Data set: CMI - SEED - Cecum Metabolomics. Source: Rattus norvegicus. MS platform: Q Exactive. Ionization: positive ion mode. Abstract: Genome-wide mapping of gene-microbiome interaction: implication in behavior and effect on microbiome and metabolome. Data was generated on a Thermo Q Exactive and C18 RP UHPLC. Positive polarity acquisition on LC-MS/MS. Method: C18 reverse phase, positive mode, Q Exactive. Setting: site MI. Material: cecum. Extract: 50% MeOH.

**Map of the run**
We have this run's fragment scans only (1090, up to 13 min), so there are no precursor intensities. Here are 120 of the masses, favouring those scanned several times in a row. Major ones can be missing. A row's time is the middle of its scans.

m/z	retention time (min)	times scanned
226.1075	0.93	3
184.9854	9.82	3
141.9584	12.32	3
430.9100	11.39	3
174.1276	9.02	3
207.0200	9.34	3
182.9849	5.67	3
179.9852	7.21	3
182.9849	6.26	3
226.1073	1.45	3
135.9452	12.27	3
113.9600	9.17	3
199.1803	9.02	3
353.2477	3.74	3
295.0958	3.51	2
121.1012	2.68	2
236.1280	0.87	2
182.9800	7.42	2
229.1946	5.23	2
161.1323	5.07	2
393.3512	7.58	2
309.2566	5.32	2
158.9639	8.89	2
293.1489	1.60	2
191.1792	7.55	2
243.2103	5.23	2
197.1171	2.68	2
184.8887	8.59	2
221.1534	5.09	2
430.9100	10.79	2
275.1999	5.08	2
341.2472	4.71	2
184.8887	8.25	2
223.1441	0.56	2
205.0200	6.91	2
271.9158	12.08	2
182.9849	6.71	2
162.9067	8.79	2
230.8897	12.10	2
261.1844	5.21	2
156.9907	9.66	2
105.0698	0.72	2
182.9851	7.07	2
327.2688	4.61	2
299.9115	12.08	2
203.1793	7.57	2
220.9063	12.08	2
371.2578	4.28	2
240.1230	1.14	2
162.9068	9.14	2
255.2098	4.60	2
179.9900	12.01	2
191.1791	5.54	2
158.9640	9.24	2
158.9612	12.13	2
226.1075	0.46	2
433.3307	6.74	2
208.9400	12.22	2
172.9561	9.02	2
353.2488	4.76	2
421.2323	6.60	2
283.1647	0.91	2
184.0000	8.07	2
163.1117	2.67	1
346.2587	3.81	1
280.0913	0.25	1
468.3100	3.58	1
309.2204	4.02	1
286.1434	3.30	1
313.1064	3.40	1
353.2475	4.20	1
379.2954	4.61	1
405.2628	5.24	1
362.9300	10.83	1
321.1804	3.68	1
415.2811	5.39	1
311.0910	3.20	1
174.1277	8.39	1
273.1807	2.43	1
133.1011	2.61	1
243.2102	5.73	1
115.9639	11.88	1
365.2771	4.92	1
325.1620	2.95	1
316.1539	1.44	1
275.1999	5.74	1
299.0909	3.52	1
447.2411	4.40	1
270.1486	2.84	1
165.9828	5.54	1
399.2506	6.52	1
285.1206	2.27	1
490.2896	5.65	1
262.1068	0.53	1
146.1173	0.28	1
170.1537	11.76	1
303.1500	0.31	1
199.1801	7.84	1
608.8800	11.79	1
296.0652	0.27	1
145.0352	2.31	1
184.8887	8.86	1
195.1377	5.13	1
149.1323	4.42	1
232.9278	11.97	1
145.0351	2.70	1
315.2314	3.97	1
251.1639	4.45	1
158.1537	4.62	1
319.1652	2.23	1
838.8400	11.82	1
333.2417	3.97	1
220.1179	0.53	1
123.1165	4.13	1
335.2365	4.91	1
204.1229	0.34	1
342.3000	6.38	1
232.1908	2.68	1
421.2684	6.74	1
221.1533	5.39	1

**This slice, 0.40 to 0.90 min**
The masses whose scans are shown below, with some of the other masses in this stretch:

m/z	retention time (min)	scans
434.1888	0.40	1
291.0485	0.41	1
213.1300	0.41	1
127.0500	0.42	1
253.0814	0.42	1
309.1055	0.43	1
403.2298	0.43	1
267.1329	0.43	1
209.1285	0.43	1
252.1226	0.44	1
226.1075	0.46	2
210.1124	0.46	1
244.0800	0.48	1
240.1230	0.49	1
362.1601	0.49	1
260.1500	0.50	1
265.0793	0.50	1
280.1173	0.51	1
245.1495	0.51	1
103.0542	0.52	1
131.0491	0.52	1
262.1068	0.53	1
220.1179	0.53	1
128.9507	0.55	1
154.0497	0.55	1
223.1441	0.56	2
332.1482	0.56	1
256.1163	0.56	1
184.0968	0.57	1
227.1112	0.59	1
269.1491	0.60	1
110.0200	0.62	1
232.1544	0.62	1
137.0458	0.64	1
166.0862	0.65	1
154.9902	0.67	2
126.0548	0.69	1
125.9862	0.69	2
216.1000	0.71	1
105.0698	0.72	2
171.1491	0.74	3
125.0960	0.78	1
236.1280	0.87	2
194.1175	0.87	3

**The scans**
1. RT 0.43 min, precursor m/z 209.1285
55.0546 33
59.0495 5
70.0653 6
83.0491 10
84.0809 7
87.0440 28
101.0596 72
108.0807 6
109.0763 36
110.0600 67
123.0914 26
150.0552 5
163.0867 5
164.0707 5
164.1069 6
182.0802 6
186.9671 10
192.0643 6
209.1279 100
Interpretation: Ion formula probably C11H17N2O2+.
Peak assignments:
  m/z 55.0546 C4H7+
  m/z 59.0495 C3H7O+
  m/z 70.0653 C4H8N+
  m/z 83.0491 C5H7O+
  m/z 84.0809 C5H10N+
  m/z 87.0440 C4H7O2+
  m/z 101.0596 C5H9O2+
  m/z 108.0807 C7H10N+
  m/z 109.0763 C6H9N2+
  m/z 110.0600 C6H8NO+
  m/z 123.0914 C7H11N2+
  m/z 150.0552 C8H8NO2+
  m/z 163.0867 C9H11N2O+
  m/z 164.0707 C9H10NO2+
  m/z 164.1069 C10H14NO+
  m/z 209.1279 C11H17N2O2+ precursor

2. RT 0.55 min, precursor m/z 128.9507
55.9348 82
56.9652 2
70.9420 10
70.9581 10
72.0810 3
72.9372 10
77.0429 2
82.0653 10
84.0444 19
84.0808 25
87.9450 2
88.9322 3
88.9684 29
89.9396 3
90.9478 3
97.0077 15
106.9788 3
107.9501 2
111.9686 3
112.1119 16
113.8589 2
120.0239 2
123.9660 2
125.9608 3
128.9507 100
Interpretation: Likely inorganic or metal-containing ion.

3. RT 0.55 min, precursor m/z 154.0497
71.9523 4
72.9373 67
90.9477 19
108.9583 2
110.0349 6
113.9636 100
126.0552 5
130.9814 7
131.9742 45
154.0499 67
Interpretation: Likely inorganic or metal-containing ion.

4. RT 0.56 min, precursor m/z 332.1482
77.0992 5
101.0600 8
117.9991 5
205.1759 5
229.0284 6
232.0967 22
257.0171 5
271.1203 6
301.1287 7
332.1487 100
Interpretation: C18H22NO5+; most likely C18H21NO5 as [M+H]+. No structure assigned. This scan alone may not settle the call.
Peak assignments:
  m/z 101.0600 C5H9O2+
  m/z 232.0967 C13H14NO3+
  m/z 271.1203 C16H17NO3+•
  m/z 332.1487 C18H22NO5+ precursor

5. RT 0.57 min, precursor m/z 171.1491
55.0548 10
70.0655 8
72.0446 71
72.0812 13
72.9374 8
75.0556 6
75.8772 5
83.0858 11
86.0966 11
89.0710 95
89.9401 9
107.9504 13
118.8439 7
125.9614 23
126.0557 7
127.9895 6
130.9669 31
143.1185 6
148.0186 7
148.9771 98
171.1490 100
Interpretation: Ion formula probably C9H19N2O+.
Peak assignments:
  m/z 55.0548 C4H7+
  m/z 70.0655 C4H8N+
  m/z 72.0446 C3H6NO+
  m/z 72.0812 C4H10N+
  m/z 75.0556 C2H7N2O+
  m/z 83.0858 C6H11+
  m/z 86.0966 C5H12N+
  m/z 89.0710 C3H9N2O+
  m/z 143.1185 C7H15N2O+
  m/z 171.1490 C9H19N2O+ precursor

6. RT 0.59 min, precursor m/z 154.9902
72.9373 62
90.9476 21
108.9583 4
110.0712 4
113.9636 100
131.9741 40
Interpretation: Likely inorganic or metal-containing ion.

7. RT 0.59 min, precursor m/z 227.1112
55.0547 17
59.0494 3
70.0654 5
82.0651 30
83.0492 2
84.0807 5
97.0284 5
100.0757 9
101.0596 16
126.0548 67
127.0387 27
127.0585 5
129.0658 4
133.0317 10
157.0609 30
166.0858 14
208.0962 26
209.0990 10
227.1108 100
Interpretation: Ion formula C11H16NO4+; adduct and structure open. What was isolated is the M+1 isotope of that ion.

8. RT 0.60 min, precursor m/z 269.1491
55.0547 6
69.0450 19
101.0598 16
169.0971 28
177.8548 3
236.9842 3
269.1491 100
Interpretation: Ion formula probably C13H21N2O4+. This ion alone may not settle the call.
Peak assignments:
  m/z 55.0547 C4H7+
  m/z 69.0450 C3H5N2+
  m/z 101.0598 C5H9O2+
  m/z 169.0971 C8H13N2O2+
  m/z 269.1491 C13H21N2O4+ precursor

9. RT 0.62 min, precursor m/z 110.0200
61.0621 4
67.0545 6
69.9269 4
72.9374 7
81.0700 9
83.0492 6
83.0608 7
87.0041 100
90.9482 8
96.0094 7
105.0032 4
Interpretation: Likely inorganic or metal-containing ion. This scan alone may not settle the call.

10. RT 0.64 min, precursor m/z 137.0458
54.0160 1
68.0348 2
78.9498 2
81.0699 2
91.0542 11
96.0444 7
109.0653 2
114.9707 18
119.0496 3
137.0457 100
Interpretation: Ion formula C5H5N4O+; adduct and structure open. This scan alone may not settle the call.

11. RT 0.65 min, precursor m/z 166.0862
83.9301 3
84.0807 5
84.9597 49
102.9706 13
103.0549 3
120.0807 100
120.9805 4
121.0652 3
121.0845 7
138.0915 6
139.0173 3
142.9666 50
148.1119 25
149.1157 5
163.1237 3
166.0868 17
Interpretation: Likely Phenylalanine, NC(Cc1ccccc1)C(=O)O (C9H11NO2, [M+H]+). Some main peaks are unassigned, so the spectrum may be mixed.

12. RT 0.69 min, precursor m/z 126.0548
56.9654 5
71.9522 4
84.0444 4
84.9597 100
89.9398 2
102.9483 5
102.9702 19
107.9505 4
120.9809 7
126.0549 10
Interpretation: Ion formula C6H8NO2+; adduct and structure open. This scan alone may not settle the call. Some main peaks are unassigned, so the spectrum may be mixed.

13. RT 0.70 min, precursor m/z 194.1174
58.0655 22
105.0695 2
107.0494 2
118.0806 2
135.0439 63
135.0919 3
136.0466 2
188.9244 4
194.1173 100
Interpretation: Tentatively (4-carboxyphenyl)methyl-trimethylazanium, C[N+](C)(C)Cc1ccc(C(=O)O)cc1 (C11H16NO2, [M]+).
Peak assignments:
  m/z 58.0655 C3H8N+
  m/z 135.0439 C8H7O2+
  m/z 194.1173 C11H16NO2+ precursor
Ranked candidates for C11H16NO2 [M]+:
  (4-carboxyphenyl)methyl-trimethylazanium, C[N+](C)(C)Cc1ccc(C(=O)O)cc1 (57%)
  (3-carboxyphenyl)methyl-trimethylazanium, C[N+](C)(C)Cc1cccc(C(=O)O)c1 (6%)
  something else (37%)

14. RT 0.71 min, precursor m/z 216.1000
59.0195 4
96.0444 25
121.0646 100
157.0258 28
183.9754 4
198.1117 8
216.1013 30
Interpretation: C13H14NO2+; most likely C13H13NO2 as [M+H]+. No structure assigned.
Peak assignments:
  m/z 96.0444 C5H6NO+
  m/z 121.0646 C8H9O+
  m/z 216.1013 C13H14NO2+ precursor

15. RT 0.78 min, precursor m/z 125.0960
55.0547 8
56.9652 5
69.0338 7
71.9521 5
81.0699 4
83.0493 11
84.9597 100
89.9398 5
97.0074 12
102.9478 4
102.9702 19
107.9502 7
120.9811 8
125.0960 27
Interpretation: Ion formula probably C8H13O+. Some main peaks are unassigned, so the spectrum may be mixed.

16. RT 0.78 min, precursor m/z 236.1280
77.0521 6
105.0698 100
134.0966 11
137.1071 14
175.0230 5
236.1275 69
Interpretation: C13H18NO3+; most likely C13H17NO3 as [M+H]+. No structure assigned.
Peak assignments:
  m/z 105.0698 C8H9+
  m/z 134.0966 C9H12N+
  m/z 236.1275 C13H18NO3+ precursor
Ranked candidates for C13H17NO3 [M+H]+:
  Leccinine A, CCOC(=O)CN(C=O)CCc1ccccc1 (11%)
  methyl 2-[acetyl(2-phenylethyl)amino]acetate, COC(=O)CN(CCc1ccccc1)C(C)=O (7%)
  5-oxo-5-(2-phenylethylamino)pentanoic acid, O=C(O)CCCC(=O)NCCc1ccccc1 (4%)
  something else (78%)

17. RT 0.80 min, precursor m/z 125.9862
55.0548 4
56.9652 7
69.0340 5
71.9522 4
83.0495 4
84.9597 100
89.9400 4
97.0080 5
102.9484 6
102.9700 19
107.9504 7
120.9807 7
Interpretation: Reads as calcium adduct ion (CaC3H4NO2+).

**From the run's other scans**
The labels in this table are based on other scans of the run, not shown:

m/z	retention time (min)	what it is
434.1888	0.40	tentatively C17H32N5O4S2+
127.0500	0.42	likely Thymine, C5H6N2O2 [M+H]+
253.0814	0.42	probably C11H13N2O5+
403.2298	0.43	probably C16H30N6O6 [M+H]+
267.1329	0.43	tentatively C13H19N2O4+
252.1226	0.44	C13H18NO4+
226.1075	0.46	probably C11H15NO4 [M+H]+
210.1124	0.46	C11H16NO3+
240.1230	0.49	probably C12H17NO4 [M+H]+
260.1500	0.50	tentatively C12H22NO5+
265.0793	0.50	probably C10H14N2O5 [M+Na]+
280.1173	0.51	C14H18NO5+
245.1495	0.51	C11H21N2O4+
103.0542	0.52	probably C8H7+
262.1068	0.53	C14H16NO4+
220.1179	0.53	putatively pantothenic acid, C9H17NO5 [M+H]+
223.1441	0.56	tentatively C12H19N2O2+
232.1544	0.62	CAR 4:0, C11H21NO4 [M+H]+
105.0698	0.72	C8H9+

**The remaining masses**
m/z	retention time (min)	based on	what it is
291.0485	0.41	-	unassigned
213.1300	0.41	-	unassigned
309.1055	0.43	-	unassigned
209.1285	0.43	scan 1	tentatively C11H17N2O2+
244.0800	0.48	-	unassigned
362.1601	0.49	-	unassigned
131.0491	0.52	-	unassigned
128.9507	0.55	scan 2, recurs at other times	probably an inorganic or metal-containing ion (perhaps background, or a peak's tail)
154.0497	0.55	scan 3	probably an inorganic or metal-containing ion
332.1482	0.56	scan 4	probably C18H21NO5 [M+H]+
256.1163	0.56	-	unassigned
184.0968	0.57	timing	probably [M+H-2H2O]+ of the molecule that gives 220.1179 (putatively pantothenic acid)
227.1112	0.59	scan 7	perhaps an isotope peak of C11H16NO4+
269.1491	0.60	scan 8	tentatively C13H21N2O4+
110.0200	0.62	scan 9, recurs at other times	probably an inorganic or metal-containing ion (perhaps background, or a peak's tail)
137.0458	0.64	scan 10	probably C5H5N4O+
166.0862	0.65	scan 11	likely Phenylalanine, C9H11NO2 [M+H]+ (the spectrum may be mixed)
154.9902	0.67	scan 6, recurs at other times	probably an inorganic or metal-containing ion (perhaps background, or a peak's tail)
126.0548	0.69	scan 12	probably C6H8NO2+ (the spectrum may be mixed)
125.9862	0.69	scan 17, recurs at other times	probably a calcium adduct ion (perhaps background, or a peak's tail)
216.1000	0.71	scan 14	probably C13H13NO2 [M+H]+
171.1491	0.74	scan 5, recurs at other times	tentatively C9H19N2O+ (perhaps background, or a peak's tail)
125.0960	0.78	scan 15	tentatively C8H13O+ (the spectrum may be mixed)
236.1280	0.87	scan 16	probably C13H17NO3 [M+H]+
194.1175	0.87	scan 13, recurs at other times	tentatively (4-carboxyphenyl)methyl-trimethylazanium, C11H16NO2 [M]+, usually a lab contaminant (perhaps background, or a peak's tail)

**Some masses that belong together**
- At 0.53 min, 2 masses probably come from one molecule, putatively pantothenic acid (C9H17NO5): 220.1179 [M+H]+ and 184.0968 [M+H-2H2O]+.